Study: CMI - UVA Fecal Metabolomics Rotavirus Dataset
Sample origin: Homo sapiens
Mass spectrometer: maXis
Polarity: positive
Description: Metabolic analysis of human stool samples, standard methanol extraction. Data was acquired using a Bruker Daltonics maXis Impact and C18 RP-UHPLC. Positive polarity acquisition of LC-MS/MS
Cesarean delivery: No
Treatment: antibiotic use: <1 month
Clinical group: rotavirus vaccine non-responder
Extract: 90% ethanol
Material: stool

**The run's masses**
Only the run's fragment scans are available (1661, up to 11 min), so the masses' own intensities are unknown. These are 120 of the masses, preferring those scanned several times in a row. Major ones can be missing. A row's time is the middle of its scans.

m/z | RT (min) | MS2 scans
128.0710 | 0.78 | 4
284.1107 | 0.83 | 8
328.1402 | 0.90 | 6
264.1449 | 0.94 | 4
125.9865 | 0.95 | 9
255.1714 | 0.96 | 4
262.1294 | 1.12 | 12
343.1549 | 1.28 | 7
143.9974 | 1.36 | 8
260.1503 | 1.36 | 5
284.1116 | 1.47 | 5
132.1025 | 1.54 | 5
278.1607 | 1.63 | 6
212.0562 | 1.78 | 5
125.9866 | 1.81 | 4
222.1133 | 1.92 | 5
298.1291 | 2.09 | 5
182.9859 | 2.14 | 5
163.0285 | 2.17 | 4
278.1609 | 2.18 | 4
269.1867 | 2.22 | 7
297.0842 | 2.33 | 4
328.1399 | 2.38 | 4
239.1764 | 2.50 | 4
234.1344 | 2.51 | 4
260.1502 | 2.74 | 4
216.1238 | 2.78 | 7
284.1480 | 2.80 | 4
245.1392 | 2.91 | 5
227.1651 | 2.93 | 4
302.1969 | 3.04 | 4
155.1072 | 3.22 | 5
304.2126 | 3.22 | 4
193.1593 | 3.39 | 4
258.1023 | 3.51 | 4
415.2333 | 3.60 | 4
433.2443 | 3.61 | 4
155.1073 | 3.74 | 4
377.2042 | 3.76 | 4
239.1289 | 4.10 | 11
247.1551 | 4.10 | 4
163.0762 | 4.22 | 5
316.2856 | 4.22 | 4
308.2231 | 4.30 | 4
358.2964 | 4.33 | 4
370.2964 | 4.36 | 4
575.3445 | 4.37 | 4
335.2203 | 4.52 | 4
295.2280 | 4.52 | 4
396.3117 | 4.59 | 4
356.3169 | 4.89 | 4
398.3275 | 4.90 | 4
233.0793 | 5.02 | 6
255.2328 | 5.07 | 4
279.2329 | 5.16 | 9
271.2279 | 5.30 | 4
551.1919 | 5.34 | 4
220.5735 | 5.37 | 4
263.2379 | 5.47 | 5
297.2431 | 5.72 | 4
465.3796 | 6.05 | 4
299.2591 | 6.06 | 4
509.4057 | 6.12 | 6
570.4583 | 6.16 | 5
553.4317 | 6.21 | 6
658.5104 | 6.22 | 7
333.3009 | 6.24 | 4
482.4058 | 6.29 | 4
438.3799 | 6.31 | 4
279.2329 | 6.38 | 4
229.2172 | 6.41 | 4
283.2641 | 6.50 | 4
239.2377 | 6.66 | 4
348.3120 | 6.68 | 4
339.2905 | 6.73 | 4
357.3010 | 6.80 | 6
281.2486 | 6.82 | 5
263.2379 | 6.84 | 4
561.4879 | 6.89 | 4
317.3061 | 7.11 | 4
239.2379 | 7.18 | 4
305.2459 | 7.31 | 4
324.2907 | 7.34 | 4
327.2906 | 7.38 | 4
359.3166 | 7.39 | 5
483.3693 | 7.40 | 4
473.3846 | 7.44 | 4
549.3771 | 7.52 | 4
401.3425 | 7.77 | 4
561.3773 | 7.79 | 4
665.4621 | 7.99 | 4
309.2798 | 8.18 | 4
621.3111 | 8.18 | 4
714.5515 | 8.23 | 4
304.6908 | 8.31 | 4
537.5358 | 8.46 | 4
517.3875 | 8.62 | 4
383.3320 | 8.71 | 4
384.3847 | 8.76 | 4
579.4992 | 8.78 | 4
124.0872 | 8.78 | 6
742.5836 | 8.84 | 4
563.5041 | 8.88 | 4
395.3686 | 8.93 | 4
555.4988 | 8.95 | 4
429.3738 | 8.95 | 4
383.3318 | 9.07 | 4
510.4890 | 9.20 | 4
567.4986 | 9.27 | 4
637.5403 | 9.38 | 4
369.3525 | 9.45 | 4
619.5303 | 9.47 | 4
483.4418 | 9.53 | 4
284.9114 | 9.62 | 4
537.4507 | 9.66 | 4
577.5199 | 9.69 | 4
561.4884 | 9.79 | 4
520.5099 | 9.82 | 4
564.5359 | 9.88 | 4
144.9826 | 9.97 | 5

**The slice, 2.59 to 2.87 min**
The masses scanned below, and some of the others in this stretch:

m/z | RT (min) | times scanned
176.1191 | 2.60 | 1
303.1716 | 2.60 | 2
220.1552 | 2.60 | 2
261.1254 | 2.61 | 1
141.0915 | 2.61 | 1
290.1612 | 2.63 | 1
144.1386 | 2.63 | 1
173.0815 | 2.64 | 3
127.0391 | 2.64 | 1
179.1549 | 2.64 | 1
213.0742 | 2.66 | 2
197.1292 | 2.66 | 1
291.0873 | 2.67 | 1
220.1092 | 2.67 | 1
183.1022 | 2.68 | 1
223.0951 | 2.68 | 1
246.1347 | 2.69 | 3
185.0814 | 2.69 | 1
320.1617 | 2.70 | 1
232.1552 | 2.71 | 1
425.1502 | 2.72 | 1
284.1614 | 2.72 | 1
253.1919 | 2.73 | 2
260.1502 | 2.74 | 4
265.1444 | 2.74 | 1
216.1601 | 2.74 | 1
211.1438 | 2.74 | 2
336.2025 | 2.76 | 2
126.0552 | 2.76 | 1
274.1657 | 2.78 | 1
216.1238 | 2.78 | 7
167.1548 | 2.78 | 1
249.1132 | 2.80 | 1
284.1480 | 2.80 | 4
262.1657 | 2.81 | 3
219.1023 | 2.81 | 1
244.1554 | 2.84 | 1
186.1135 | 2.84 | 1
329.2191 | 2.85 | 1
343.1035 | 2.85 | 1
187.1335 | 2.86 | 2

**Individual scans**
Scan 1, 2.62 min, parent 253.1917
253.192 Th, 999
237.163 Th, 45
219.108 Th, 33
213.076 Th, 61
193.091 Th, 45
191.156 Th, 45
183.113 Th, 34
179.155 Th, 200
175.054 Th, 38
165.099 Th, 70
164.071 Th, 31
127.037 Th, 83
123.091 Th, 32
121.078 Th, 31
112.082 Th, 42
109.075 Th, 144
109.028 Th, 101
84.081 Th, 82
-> Best ion formula, uncertain: C14H25N2O2+.

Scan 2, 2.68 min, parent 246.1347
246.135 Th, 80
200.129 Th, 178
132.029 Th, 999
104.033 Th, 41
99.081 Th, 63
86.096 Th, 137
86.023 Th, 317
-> Likely formula C11H19NO5 ([M+H]+, ion C11H20NO5+).
Structure candidates for C11H19NO5 [M+H]+, most likely first: CCCCCC(=O)CC(NCC(=O)O)C(=O)O (in silico) 0.20; other 0.80
Fragment ions: 86.023: C3H4NO2+; 86.096: C5H12N+; 99.081: C6H11O+; 132.029: C4H6NO4+; 200.129: C10H18NO3+; 246.135: C11H20NO5+ precursor

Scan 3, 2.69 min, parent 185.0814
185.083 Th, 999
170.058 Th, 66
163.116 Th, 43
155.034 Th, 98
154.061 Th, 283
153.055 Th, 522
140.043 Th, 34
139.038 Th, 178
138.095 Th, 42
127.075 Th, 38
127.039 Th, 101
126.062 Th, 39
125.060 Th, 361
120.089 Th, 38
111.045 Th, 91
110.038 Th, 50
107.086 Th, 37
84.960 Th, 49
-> Mass differences fit CH4O to 153.055, C2H4O2 to 125.060. Fragments with one fitting formula: 155.034 C7H7O4+, 154.061 C6H8N3O2+, 153.055 C8H9O3+, 127.039 C6H7O3+, 125.060 C7H9O2+, 111.045 C6H7O2+.

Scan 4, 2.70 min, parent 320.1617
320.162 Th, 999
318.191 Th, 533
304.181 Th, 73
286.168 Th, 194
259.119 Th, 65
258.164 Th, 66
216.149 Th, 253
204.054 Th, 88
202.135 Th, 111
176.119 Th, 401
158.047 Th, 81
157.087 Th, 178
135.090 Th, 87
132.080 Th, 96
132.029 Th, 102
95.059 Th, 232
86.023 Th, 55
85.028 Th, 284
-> Fragments with one fitting formula: 157.087 C8H13O3+, 85.028 C4H5O2+.

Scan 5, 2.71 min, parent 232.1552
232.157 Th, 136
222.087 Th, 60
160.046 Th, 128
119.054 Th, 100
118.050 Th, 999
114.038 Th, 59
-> Best ion formula, uncertain: C11H22NO4+.
Fragment ions: 118.050: C4H8NO3+; 232.157: C11H22NO4+ precursor

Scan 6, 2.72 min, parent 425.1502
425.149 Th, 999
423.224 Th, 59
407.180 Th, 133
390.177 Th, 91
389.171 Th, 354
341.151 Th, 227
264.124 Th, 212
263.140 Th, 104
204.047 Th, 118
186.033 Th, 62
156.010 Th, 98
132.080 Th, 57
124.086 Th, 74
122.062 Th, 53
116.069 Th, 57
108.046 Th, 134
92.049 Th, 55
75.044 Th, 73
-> Fragments with one fitting formula: 75.044 C3H7O2+.

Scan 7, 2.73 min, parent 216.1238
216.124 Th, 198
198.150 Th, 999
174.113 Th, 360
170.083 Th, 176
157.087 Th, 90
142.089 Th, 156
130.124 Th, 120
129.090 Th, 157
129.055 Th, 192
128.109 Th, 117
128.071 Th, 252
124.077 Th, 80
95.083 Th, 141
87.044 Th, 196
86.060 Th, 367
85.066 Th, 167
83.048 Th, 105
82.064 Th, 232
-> Likely formula C10H17NO4 ([M+H]+, ion C10H18NO4+). This scan alone may not settle the call.
Structure candidates for C10H17NO4 [M+H]+, most likely first: Dihydrokainic acid, CC(C)C1CNC(C(=O)O)C1CC(=O)O 0.11; other 0.89
Fragment ions: 82.064: C5H8N+; 85.066: C5H9O+; 86.060: C4H8NO+; 87.044: C4H7O2+; 128.071: C6H10NO2+; 129.055: C6H9O3+; 130.124: C7H16NO+; 157.087: C8H13O3+; 174.113: C8H16NO3+; 216.124: C10H18NO4+ precursor

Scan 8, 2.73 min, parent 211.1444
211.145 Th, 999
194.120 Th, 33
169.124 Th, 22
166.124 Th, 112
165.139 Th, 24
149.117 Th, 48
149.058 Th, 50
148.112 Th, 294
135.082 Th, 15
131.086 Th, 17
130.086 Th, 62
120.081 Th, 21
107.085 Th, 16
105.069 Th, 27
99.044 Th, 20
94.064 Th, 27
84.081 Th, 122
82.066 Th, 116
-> Composition C11H19N2O2+; not identified further. Class: Carboxylic acids and derivatives.
Fragment ions: 82.066: C5H8N+; 84.081: C5H10N+; 99.044: C5H7O2+; 105.069: C8H9+; 107.085: C8H11+; 120.081: C8H10N+; 130.086: C6H12NO2+; 131.086: C10H11+; 148.112: C10H14N+; 165.139: C10H17N2+; 211.145: C11H19N2O2+ precursor

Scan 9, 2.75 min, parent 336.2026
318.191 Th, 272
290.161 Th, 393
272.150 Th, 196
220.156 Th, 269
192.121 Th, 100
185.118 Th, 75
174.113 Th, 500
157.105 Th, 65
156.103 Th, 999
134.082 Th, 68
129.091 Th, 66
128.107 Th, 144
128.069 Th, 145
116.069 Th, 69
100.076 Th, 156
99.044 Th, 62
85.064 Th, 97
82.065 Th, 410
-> Formula C15H29NO7 ([M+H]+), rings plus double bonds: 2. No structure assigned.
Fragment ions: 82.065: C5H8N+; 85.064: C5H9O+; 99.044: C5H7O2+; 100.076: C5H10NO+; 128.107: C7H14NO+; 129.091: C7H13O2+; 134.082: C5H12NO3+; 156.103: C8H14NO2+; 174.113: C8H16NO3+; 185.118: C10H17O3+; 272.150: C13H22NO5+; 290.161: C13H24NO6+; 318.191: C15H28NO6+

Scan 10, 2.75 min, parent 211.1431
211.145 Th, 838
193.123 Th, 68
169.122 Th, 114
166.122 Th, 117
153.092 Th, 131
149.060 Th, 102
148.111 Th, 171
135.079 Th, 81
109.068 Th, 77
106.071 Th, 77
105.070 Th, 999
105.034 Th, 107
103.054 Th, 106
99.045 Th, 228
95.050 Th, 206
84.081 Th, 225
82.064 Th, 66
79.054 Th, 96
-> Mass differences fit CH3NO to 166.122. Fragments with one fitting formula: 105.070 C8H9+, 99.045 C5H7O2+, 95.050 C6H7O+, 84.081 C5H10N+, 79.054 C6H7+. Commonly read as 84.081 (lysine or pipecolate immonium), though other structures fit.

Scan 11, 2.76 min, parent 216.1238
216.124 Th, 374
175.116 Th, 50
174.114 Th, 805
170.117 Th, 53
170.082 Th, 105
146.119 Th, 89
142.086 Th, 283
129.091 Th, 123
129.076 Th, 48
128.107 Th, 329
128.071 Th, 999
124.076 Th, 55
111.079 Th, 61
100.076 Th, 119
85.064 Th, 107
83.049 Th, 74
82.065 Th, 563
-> Composition C10H18NO4+; not identified further.
Fragment ions: 82.065: C5H8N+; 83.049: C5H7O+; 85.064: C5H9O+; 100.076: C5H10NO+; 124.076: C7H10NO+; 128.071: C6H10NO2+; 128.107: C7H14NO+; 129.091: C7H13O2+; 142.086: C7H12NO2+; 170.082: C8H12NO3+; 170.117: C9H16NO2+; 174.114: C8H16NO3+; 216.124: C10H18NO4+ precursor

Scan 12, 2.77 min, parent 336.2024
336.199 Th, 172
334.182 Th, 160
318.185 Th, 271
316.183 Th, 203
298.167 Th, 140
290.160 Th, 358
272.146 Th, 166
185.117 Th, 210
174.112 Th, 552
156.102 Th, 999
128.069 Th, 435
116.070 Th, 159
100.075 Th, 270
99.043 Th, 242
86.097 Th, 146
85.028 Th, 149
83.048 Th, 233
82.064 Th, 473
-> Best ion formula, uncertain: C15H30NO7+.
Structure candidates for C15H29NO7 [M+H]+, most likely first: COCC(OC)C(OC(C)=O)C(OC)C(COC)N(C)C(C)=O 0.14; CCCCCCCNC(=O)OCC1OC(OC)C(O)C(O)C1O 0.04; other 0.82
Fragment ions: 85.028: C4H5O2+; 86.097: C5H12N+; 100.075: C5H10NO+; 116.070: C5H10NO2+; 156.102: C8H14NO2+; 174.112: C8H16NO3+; 185.117: C10H17O3+; 290.160: C13H24NO6+; 336.199: C15H30NO7+ precursor

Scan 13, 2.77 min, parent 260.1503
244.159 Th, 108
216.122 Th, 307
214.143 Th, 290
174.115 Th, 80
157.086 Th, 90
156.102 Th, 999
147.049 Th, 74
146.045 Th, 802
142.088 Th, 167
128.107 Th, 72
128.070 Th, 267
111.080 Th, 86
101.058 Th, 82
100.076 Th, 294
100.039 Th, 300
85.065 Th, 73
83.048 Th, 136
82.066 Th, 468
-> Likely formula C12H21NO5 ([M+H]+, ion C12H22NO5+).
Structure candidates for C12H21NO5 [M+H]+, most likely first: COC(=O)C1CC(O)C(NC(=O)OC(C)(C)C)C1 0.21; COC(=O)C1CC(O)CCN1C(=O)OC(C)(C)C 0.04; other 0.75
Fragment ions: 82.066: C5H8N+; 85.065: C5H9O+; 100.039: C4H6NO2+; 100.076: C5H10NO+; 111.080: C7H11O+; 128.070: C6H10NO2+; 128.107: C7H14NO+; 146.045: C5H8NO4+; 156.102: C8H14NO2+; 157.086: C8H13O3+; 214.143: C11H20NO3+

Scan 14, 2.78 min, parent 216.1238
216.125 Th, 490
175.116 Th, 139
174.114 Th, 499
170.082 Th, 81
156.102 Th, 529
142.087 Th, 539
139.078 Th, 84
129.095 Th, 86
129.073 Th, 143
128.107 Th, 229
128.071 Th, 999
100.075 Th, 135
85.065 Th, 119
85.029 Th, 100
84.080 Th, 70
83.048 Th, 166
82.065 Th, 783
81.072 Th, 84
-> Likely formula C10H17NO4 ([M+H]+, ion C10H18NO4+). This scan alone may not settle the call.
Fragment ions: 82.065: C5H8N+; 83.048: C5H7O+; 84.080: C5H10N+; 85.029: C4H5O2+; 85.065: C5H9O+; 100.075: C5H10NO+; 128.071: C6H10NO2+; 128.107: C7H14NO+; 142.087: C7H12NO2+; 156.102: C8H14NO2+; 216.125: C10H18NO4+ precursor

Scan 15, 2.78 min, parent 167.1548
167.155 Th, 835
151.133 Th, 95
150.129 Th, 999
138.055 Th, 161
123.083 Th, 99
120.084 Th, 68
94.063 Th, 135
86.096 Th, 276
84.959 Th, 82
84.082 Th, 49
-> Composition C10H19N2+; not identified further. This scan alone may not settle the call.
Fragment ions: 84.082: C5H10N+; 86.096: C5H12N+; 150.129: C10H16N+; 167.155: C10H19N2+ precursor

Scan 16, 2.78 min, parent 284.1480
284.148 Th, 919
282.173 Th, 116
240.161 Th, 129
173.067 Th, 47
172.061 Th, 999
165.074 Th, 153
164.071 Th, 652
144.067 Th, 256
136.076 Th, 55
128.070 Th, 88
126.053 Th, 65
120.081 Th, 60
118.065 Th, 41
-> Fragments with one fitting formula: 136.076 C8H10NO+, 120.081 C8H10N+.

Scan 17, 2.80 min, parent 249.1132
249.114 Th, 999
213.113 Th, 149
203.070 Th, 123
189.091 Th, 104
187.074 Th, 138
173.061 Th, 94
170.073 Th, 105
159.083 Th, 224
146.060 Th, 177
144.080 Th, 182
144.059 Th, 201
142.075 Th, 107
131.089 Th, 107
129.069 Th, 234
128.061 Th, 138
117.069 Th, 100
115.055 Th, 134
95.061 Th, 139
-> Mass differences fit C2H6O to 203.070, C2H4O2 to 189.091. Fragments with one fitting formula: 129.069 C10H9+, 115.055 C9H7+, 95.061 C5H7N2+.

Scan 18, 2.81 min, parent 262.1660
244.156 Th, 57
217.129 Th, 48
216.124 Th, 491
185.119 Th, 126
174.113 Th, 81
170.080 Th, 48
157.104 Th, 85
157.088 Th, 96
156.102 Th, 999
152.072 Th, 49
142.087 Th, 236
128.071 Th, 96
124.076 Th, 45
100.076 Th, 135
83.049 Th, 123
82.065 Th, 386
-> Likely formula C12H23NO5 ([M+H]+, ion C12H24NO5+). Class: Carboxylic acids and derivatives.
Fragment ions: 82.065: C5H8N+; 83.049: C5H7O+; 100.076: C5H10NO+; 124.076: C7H10NO+; 128.071: C6H10NO2+; 142.087: C7H12NO2+; 156.102: C8H14NO2+; 174.113: C8H16NO3+; 216.124: C10H18NO4+; 244.156: C12H22NO4+

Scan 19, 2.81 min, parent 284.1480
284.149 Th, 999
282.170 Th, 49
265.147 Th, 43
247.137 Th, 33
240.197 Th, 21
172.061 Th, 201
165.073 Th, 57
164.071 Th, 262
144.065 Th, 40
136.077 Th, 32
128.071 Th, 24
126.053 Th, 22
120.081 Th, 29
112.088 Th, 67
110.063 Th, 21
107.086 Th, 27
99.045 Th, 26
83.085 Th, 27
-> Elutes with scan 18, and the two masses fit one molecule, C12H23NO5, as [M+H]+ there and [M+Na]+ here. Going by this scan only: Fragments with one fitting formula: 128.071 C6H10NO2+, 120.081 C8H10N+, 107.086 C8H11+, 83.085 C6H11+.

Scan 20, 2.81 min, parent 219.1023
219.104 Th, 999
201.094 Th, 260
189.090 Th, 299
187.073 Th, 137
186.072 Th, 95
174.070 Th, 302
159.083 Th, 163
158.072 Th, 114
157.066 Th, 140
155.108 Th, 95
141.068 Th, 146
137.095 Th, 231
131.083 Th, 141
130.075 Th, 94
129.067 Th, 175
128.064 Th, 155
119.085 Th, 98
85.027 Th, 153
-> No annotation.

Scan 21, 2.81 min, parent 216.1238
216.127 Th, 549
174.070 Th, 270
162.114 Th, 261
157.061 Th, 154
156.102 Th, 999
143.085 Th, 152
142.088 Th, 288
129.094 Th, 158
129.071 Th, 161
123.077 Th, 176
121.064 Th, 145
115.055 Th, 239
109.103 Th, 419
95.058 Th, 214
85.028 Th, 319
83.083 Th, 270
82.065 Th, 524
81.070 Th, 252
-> Mass differences fit C2H4O2 to 156.102. Fragments with one fitting formula: 156.102 C8H14NO2+, 143.085 C11H11+, 85.028 C4H5O2+, 82.065 C5H8N+, 81.070 C6H9+.

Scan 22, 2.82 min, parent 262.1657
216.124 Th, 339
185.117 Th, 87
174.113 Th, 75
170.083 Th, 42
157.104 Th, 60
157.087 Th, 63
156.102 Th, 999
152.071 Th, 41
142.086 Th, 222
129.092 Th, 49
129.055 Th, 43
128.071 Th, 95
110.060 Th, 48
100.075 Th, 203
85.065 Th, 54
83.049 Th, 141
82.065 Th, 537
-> Likely formula C12H23NO5 ([M+H]+, ion C12H24NO5+). Class: Carboxylic acids and derivatives.
Fragment ions: 82.065: C5H8N+; 83.049: C5H7O+; 85.065: C5H9O+; 100.075: C5H10NO+; 110.060: C6H8NO+; 128.071: C6H10NO2+; 129.055: C6H9O3+; 129.092: C7H13O2+; 142.086: C7H12NO2+; 156.102: C8H14NO2+; 157.087: C8H13O3+; 174.113: C8H16NO3+; 185.117: C10H17O3+; 216.124: C10H18NO4+

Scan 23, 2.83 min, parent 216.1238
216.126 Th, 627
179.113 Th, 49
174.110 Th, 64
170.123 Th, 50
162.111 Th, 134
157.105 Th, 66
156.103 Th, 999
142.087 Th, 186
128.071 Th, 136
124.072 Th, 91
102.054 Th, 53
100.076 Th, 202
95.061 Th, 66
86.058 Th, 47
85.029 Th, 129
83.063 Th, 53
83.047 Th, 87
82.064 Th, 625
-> Mass differences fit C2H4O2 to 156.103. Fragments with one fitting formula: 142.087 C7H12NO2+, 128.071 C6H10NO2+, 100.076 C5H10NO+, 95.061 C5H7N2+, 85.029 C4H5O2+.

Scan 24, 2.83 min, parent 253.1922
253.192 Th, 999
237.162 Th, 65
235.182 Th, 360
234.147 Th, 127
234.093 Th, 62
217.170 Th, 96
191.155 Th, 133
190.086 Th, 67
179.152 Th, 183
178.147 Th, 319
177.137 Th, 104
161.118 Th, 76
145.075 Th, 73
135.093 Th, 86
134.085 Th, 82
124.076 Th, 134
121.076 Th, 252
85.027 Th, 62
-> Best ion formula, uncertain: C14H25N2O2+.

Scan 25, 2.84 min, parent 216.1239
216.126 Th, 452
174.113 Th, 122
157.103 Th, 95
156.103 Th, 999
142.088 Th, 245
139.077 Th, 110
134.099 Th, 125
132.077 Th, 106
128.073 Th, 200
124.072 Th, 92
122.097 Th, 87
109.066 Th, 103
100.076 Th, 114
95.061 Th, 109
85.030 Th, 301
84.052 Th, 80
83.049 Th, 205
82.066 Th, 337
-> Likely formula C10H17NO4 ([M+H]+, ion C10H18NO4+). Class: Carboxylic acids and derivatives.
Fragment ions: 82.066: C5H8N+; 83.049: C5H7O+; 100.076: C5H10NO+; 109.066: C7H9O+; 122.097: C8H12N+; 156.103: C8H14NO2+; 174.113: C8H16NO3+; 216.126: C10H18NO4+ precursor

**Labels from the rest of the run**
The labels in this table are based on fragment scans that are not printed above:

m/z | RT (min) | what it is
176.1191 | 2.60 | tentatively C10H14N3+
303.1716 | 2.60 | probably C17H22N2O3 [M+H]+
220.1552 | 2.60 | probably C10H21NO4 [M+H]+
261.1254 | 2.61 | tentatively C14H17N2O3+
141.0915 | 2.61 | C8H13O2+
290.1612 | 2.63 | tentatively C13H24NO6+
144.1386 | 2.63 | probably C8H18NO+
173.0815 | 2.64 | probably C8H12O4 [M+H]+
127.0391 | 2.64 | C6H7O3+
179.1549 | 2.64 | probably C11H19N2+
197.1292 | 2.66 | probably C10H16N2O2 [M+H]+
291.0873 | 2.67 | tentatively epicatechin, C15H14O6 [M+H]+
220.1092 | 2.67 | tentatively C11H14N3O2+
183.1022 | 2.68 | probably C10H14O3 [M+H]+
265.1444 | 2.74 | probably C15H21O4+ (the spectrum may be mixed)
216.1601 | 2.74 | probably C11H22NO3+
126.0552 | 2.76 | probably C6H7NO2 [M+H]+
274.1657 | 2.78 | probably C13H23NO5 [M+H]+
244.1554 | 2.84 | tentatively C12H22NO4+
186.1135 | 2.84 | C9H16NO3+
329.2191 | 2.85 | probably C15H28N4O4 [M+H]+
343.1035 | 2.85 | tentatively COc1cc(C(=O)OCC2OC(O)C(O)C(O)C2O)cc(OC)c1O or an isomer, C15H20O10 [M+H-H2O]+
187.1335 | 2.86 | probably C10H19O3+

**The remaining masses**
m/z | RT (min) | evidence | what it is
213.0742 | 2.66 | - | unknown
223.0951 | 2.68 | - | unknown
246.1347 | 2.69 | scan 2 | probably C11H19NO5 [M+H]+
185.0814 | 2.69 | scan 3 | unknown
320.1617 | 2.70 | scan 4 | unknown
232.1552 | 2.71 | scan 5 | tentatively C11H22NO4+
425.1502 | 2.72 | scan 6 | unknown
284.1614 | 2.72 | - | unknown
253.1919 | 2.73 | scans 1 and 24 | tentatively C14H25N2O2+
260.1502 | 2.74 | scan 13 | probably C12H21NO5 [M+H]+
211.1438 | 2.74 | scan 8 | C11H19N2O2+
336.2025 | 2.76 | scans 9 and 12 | probably C15H29NO7 [M+H]+
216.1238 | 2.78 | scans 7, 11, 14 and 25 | probably C10H17NO4 [M+H]+
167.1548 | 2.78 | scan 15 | probably C10H19N2+
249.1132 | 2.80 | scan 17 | unknown
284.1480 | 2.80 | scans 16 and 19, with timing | probably [M+Na]+ of the molecule that gives 262.1657 (C12H23NO5)
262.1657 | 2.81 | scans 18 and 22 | probably C12H23NO5 [M+H]+
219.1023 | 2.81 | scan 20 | unknown

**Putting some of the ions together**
- At 2.81 min, 2 masses probably come from one molecule, C12H23NO5: 262.1657 [M+H]+ and 284.1480 [M+Na]+.